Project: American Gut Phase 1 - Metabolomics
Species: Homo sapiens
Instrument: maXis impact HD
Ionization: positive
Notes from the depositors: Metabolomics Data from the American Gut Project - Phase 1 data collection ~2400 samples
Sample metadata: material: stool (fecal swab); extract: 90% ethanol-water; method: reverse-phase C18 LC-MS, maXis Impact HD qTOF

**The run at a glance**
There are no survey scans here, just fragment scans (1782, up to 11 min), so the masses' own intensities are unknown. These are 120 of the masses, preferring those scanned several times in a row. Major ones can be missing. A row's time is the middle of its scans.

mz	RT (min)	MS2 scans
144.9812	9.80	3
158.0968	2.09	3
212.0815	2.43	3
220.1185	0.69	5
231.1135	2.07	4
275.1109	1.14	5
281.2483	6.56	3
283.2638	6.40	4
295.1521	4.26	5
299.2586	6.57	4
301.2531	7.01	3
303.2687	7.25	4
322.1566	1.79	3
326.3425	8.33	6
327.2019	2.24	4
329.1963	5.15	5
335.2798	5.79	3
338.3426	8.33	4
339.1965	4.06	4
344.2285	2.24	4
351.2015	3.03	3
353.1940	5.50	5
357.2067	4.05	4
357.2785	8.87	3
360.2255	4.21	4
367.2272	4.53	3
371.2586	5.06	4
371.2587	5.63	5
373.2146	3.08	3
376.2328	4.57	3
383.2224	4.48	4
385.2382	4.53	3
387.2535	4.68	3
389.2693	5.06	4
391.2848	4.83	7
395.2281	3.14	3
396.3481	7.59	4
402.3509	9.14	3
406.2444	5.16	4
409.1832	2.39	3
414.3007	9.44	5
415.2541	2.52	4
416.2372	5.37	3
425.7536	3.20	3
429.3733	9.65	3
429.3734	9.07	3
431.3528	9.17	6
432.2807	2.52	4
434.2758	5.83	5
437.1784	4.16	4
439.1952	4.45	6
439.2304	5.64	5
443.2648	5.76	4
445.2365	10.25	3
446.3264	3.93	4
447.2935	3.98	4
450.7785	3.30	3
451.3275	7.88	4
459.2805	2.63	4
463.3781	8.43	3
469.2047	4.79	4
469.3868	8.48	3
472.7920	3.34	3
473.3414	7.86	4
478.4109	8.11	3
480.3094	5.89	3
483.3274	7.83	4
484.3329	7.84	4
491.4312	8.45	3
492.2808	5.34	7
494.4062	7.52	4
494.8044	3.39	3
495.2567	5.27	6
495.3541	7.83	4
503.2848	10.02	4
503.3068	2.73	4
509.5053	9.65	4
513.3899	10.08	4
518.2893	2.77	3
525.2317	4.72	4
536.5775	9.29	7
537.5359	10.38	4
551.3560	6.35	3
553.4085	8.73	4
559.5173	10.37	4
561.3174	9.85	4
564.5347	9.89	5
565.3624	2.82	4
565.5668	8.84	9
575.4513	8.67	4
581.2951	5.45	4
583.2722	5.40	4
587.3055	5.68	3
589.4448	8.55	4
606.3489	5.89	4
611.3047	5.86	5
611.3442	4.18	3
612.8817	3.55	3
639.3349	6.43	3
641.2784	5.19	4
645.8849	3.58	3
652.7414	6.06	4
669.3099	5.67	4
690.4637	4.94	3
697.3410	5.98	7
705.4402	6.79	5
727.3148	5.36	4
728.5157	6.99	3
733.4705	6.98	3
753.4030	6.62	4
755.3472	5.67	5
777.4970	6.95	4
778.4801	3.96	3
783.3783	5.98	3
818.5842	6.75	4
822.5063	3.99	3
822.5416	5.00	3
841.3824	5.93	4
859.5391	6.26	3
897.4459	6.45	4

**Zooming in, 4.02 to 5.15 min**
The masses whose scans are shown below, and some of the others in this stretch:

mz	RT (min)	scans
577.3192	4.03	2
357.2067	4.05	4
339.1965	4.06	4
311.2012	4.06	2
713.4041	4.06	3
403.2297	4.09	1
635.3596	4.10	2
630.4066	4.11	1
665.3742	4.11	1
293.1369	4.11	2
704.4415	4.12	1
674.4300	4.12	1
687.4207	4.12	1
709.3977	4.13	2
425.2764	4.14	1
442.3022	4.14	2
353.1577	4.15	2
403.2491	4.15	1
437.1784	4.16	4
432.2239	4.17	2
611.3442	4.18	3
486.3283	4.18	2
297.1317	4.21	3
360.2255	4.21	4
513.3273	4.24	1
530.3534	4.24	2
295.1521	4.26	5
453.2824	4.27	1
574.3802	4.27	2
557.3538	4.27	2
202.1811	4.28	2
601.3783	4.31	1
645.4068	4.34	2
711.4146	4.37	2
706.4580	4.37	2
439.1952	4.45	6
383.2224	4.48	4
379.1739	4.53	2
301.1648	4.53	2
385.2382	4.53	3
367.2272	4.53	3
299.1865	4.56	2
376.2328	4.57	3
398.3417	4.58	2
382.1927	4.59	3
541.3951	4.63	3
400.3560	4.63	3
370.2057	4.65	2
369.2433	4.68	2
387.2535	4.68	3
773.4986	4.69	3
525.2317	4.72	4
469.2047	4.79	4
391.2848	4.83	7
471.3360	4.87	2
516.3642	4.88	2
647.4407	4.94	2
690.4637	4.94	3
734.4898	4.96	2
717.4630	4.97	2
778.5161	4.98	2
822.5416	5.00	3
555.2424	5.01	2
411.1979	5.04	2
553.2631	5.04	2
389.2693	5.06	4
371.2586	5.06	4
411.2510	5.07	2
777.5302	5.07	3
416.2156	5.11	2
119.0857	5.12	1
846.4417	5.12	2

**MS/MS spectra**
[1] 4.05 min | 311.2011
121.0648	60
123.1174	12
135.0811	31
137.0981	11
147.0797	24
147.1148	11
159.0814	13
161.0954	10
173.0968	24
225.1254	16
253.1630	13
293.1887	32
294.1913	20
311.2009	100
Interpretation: Ion formula C21H27O2+; adduct and structure open. This scan alone may not settle the call. (p = 0.97).
Peak assignments: 311.2009: precursor; 293.1887: C21H25O+ loss of H2O; 173.0968: C12H13O+ loss of C9H14O; 161.0954: C11H13O+ loss of C10H14O; 147.0797: C10H11O+ loss of C11H16O; 135.0811: C9H11O+ loss of C12H16O; 123.1174: C9H15+ loss of C12H12O2; 121.0648: C8H9O+ loss of C13H18O
Candidates for C21H26O2 [M+H]+, with the chance of each: 0.31 17alpha-Ethinylestradiol-3-methylether, C#CC1(O)CCC2C3CCc4cc(OC)ccc4C3CCC21C; 0.11 C#CC1(O)CCC2C3CCc4cc(O)cc(C)c4C3CCC21C; 0.06 COc1ccc2c(c1)CCC1C2CCC23CCC(=O)C2CCC13; 0.52 other

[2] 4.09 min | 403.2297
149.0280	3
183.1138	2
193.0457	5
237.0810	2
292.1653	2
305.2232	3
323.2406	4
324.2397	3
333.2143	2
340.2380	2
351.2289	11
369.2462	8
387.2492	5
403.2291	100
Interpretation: Best ion formula, uncertain: C24H35O3S+. This scan alone may not settle the call.

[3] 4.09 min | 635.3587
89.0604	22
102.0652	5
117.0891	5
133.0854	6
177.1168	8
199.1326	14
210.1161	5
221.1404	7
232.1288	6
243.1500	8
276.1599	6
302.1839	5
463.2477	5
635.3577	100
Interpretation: Best ion formula, uncertain: C29H56NaO13+. This ion alone may not settle the call.

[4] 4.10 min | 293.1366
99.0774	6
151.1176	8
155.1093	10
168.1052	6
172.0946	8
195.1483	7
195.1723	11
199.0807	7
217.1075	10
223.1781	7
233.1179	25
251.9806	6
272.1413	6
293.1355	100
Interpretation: Best ion formula, uncertain: C14H22NaO5+. This scan alone may not settle the call.

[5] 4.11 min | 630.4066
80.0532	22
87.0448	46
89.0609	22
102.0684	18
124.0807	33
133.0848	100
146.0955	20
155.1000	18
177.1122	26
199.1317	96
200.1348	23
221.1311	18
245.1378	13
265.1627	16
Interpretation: Likely formula C29H56O13 ([M+NH4]+, ion C29H60NO13+). This scan alone may not settle the call. (p = 0.77).
Peak assignments: 265.1627: C12H25O6+; 245.1378: C12H21O5+; 221.1311: C17H17+; 199.1317: C11H19O3+; 177.1122: C8H17O4+; 87.0448: C4H7O2+

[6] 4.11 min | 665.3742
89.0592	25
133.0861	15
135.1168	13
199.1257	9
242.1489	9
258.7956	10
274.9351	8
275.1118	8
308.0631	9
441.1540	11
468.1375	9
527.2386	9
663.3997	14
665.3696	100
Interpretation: Best ion formula, uncertain: C32H57O14+.

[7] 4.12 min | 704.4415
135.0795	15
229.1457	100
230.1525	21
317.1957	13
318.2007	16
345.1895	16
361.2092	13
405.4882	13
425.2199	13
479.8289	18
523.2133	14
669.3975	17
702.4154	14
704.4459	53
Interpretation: Best ion formula, uncertain: C32H66NO15+. This scan alone may not settle the call. (p = 0.89).
Peak assignments: 704.4459: precursor; 345.1895: C17H29O7+; 317.1957: C16H29O6+; 230.1525: C15H20NO+; 229.1457: C15H19NO+•; 135.0795: C9H11O+

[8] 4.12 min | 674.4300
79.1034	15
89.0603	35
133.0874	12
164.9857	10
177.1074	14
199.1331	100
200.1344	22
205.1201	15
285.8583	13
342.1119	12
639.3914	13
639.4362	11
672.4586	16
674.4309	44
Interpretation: Best ion formula, uncertain: C31H64NO14+. This scan alone may not settle the call. (p = 0.79).
Peak assignments: 674.4309: precursor; 639.3914: C31H59O13+ loss of H2O + NH3; 199.1331: C11H19O3+; 89.0603: C4H9O2+

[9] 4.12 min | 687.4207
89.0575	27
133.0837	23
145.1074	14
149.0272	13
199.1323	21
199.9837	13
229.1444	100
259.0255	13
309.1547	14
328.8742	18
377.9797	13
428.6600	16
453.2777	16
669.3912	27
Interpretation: Low-mass fragments fit 145.1074 C5H13N4O+.

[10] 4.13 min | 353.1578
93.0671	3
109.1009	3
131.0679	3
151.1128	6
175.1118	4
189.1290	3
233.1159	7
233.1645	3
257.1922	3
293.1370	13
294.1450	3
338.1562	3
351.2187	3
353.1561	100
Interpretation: Best ion formula, uncertain: C16H26NaO7+. This scan alone may not settle the call.

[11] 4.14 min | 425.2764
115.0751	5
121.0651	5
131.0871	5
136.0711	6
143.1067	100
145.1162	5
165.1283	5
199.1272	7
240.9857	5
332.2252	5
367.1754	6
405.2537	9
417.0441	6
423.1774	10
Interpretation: Best ion formula, uncertain: C20H41O9+. This scan alone may not settle the call. (p = 0.61).
Peak assignments: 143.1067: C8H15O2+; 121.0651: C8H9O+; 115.0751: C6H11O2+

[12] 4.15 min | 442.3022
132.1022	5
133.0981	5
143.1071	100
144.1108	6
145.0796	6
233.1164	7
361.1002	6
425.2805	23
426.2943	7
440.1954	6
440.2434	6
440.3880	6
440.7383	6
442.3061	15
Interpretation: Tentatively CCCCCC(=O)OCCOCCOCCOCCOCCOCCOCCO (C20H40O9, [M+NH4]+). This scan alone may not settle the call. (p = 0.63).
Peak assignments: 233.1164: C14H17O3+; 143.1071: C8H15O2+
Candidates for C20H40O9 [M+NH4]+, with the chance of each: 0.63 CCCCCC(=O)OCCOCCOCCOCCOCCOCCOCCO; 0.37 other

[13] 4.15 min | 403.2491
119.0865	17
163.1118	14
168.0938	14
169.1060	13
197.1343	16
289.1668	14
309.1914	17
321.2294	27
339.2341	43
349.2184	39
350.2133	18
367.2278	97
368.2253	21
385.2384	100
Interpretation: Likely formula C24H34O5 ([M+H]+, ion C24H35O5+).

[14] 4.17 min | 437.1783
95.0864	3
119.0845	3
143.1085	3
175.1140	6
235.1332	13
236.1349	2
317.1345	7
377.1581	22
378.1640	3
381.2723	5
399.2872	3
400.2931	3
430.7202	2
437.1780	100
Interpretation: Best ion formula, uncertain: C20H30NaO9+. (p = 0.82).
Peak assignments: 437.1780: precursor; 317.1345: C16H22NaO5+ loss of C4H8O4; 235.1332: C14H19O3+; 119.0845: C9H11+

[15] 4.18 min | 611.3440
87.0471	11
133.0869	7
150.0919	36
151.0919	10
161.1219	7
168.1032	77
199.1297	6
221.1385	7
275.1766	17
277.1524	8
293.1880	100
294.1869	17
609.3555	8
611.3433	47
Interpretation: Best ion formula, uncertain: C33H47N4O7+. This scan alone may not settle the call. (p = 0.73).
Peak assignments: 611.3433: precursor; 277.1524: C15H21N2O3+; 150.0919: C9H12NO+

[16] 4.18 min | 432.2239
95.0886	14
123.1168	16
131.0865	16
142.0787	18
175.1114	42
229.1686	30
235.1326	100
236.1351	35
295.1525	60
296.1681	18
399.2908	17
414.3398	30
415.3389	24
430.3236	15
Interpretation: Best ion formula, uncertain: C20H34NO9+. This scan alone may not settle the call.

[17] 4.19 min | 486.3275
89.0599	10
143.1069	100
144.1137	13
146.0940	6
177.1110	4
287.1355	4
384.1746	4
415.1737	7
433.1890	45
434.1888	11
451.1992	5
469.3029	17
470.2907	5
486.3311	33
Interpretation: Likely formula C22H44O10 ([M+NH4]+, ion C22H48NO10+). This scan alone may not settle the call. (p = 0.93).
Peak assignments: 486.3311: precursor; 177.1110: C8H17O4+; 143.1069: C8H15O2+; 89.0599: C4H9O2+
Candidates for C22H44O10 [M+NH4]+, with the chance of each: 0.41 CCCCCC(=O)OCCOCCOCCOCCOCCOCCOCCOCCO; 0.59 other

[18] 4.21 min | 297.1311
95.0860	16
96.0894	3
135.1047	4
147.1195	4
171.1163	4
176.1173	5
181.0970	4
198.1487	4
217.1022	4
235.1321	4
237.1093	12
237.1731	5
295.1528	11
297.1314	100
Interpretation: Best ion formula, uncertain: C13H22NaO6+.

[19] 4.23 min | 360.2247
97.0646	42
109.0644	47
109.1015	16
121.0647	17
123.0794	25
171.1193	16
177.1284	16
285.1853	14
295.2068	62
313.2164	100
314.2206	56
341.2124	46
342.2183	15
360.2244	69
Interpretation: Low-mass fragments fit 109.1015 C8H13+.

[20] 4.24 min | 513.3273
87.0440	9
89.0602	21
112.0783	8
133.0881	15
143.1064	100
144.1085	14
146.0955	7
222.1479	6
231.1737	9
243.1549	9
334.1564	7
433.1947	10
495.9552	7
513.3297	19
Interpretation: Best ion formula, uncertain: C24H49O11+. (p = 0.63).
Peak assignments: 513.3297: precursor; 231.1737: C16H23O+; 143.1064: C8H15O2+; 89.0602: C4H9O2+; 87.0440: C4H7O2+

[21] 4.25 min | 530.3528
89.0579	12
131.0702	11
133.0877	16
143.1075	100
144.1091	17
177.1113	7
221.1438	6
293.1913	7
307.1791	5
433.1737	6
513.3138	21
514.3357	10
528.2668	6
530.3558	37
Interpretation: Ion formula C24H52NO11+; adduct and structure open. This scan alone may not settle the call.

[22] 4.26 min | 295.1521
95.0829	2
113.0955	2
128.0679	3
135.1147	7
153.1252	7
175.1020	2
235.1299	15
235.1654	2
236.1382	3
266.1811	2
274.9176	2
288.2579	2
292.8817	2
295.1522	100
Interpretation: Likely formula C14H24O5 ([M+Na]+, ion C14H24NaO5+). (p = 0.74).
Peak assignments: 295.1522: precursor; 235.1299: C12H20NaO3+ loss of C2H4O2; 153.1252: C8H18NaO+ loss of C6H6O4; 113.0955: C7H13O+ loss of C7H11NaO4
Candidates for C14H24O5 [M+Na]+, with the chance of each: 0.15 CC(=O)OC1CC(C(C)(C)O)C(OC(C)=O)CC1C; 0.85 other

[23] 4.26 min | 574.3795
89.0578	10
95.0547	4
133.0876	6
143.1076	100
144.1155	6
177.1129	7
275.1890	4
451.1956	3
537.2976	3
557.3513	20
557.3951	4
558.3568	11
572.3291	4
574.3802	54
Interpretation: Ion formula C26H56NO12+; adduct and structure open. This scan alone may not settle the call.

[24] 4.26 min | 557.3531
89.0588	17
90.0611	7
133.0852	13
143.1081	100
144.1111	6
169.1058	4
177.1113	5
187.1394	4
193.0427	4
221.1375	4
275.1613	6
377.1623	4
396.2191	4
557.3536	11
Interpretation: Ion formula C26H53O12+; adduct and structure open.

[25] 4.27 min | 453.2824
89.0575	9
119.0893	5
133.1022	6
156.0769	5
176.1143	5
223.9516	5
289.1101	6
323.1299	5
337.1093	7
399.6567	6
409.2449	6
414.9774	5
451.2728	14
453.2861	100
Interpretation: No confident match or formula.

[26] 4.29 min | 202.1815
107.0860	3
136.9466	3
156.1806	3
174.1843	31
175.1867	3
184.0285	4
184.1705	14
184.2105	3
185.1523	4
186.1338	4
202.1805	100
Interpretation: Ion formula C11H24NO2+; adduct and structure open. This scan alone may not settle the call. (p = 0.94).
Peak assignments: 202.1805: precursor; 185.1523: C11H21O2+ loss of NH3; 174.1843: C10H24NO+ loss of CO; 107.0860: C8H11+
Candidates for C11H23NO2 [M+H]+, with the chance of each: 0.14 11-aminoundecanoicacid, NCCCCCCCCCCC(=O)O; 0.86 other

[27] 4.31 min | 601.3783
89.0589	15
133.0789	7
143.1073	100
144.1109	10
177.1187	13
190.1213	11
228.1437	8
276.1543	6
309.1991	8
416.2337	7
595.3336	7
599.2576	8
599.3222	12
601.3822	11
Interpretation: Best ion formula, uncertain: C28H57O13+. This scan alone may not settle the call. (p = 0.82).
Peak assignments: 601.3822: precursor; 143.1073: C8H15O2+; 89.0589: C4H9O2+
Candidates for C28H56O13 [M+H]+, with the chance of each: 0.07 CCC(C)(C)C(=O)OCCOCCOCCOCCOCCOCCOCCOCCOCCOCCOCCO; 0.04 CCCCCC(=O)OCCOCCOCCOCCOCCOCCOCCOCCOCCOCCOCCO; 0.89 other

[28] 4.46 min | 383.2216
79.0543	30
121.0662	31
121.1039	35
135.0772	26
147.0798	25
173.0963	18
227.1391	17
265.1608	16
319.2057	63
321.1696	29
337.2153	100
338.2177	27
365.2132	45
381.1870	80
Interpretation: Ion formula C24H31O4+; adduct and structure open.

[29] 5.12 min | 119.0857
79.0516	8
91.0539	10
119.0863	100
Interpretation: Ion formula C9H11+; adduct and structure open. Possibly formed in the source. (p = 0.90).
Peak assignments: 119.0863: precursor; 91.0539: C7H7+ loss of C2H4

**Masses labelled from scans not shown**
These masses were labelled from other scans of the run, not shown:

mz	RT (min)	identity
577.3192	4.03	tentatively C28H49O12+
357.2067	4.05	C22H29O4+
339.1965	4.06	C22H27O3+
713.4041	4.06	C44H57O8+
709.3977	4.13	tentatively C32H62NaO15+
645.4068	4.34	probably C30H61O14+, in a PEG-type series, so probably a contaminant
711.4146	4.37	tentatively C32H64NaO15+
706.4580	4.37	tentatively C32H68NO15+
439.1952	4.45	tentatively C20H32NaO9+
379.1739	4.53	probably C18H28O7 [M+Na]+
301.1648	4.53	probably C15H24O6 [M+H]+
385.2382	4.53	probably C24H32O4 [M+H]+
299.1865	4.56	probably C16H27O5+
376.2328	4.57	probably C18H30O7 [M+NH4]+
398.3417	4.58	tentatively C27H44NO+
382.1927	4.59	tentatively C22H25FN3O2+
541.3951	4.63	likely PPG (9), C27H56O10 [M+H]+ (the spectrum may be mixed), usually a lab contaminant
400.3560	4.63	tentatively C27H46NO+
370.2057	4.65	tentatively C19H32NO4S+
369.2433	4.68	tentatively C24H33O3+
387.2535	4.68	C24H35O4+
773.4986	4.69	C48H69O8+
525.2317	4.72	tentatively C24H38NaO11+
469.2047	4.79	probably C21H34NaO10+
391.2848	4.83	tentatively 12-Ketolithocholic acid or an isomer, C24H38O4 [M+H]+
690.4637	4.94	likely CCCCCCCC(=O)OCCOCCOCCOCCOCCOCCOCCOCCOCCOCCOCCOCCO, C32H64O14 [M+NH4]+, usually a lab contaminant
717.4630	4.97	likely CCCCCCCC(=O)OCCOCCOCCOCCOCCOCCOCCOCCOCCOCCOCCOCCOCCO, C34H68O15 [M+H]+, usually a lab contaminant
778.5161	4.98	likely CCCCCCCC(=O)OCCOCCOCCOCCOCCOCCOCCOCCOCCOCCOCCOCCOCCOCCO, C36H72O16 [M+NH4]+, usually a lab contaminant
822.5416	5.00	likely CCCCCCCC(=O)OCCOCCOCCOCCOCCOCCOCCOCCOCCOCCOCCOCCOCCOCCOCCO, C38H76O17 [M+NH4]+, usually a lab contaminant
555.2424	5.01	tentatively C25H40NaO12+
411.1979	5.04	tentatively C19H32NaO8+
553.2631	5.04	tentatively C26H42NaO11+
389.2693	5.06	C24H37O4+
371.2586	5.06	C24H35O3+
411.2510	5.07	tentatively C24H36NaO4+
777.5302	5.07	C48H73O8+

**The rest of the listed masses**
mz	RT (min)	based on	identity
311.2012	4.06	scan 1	probably C21H27O2+
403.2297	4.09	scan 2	tentatively C24H35O3S+
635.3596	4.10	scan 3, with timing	probably [M+Na]+ of the molecule that gives 630.4066 (C29H56O13)
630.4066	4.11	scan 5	probably C29H56O13 [M+NH4]+
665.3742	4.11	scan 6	tentatively C32H57O14+
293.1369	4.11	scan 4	tentatively C14H22NaO5+
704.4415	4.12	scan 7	tentatively C32H66NO15+
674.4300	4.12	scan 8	tentatively C31H64NO14+
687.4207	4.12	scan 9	unknown
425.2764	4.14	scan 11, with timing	probably [M+H]+ of the molecule that gives 442.3022 (tentatively CCCCCC(=O)OCCOCCOCCOCCOCCOCCOCCO), usually a lab contaminant
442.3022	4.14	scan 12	tentatively CCCCCC(=O)OCCOCCOCCOCCOCCOCCOCCO, C20H40O9 [M+NH4]+, usually a lab contaminant
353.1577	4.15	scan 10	tentatively C16H26NaO7+
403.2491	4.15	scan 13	probably C24H34O5 [M+H]+
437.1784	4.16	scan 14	tentatively C20H30NaO9+
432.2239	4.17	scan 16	tentatively C20H34NO9+
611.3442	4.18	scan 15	tentatively C33H47N4O7+
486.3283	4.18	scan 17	probably C22H44O10 [M+NH4]+
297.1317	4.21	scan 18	tentatively C13H22NaO6+
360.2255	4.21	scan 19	unknown
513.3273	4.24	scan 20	tentatively C24H49O11+, in a PEG-type series, so probably a contaminant
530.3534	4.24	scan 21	probably C24H52NO11+
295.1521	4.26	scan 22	probably C14H24O5 [M+Na]+
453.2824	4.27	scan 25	unknown
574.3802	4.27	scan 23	probably C26H56NO12+
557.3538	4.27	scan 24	probably C26H53O12+, in a PEG-type series, so probably a contaminant
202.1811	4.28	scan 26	probably C11H24NO2+
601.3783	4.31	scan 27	tentatively C28H57O13+, in a PEG-type series, so probably a contaminant
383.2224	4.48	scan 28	probably C24H31O4+
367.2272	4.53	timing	probably [M+H-H2O]+ of the molecule that gives 385.2382 (C24H32O4)
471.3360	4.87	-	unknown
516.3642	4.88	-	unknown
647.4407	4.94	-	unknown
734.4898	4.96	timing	probably [M+NH4]+ of the molecule that gives 717.4630 (C34H68O15), usually a lab contaminant
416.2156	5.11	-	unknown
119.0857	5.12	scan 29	probably C9H11+
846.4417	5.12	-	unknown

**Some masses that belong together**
- At 4.11 min, 2 masses probably come from one molecule, C29H56O13: 630.4066 [M+NH4]+ and 635.3596 [M+Na]+.
- At 4.14 min, 2 masses probably come from one molecule, tentatively CCCCCC(=O)OCCOCCOCCOCCOCCOCCOCCO (C20H40O9), usually a lab contaminant: 442.3022 [M+NH4]+ and 425.2764 [M+H]+.
- At 4.53 min, 2 masses probably come from one molecule, C24H32O4: 385.2382 [M+H]+ and 367.2272 [M+H-H2O]+.
- At 4.97 min, 2 masses probably come from one molecule, likely CCCCCCCC(=O)OCCOCCOCCOCCOCCOCCOCCOCCOCCOCCOCCOCCOCCO (C34H68O15), usually a lab contaminant: 717.4630 [M+H]+ and 734.4898 [M+NH4]+.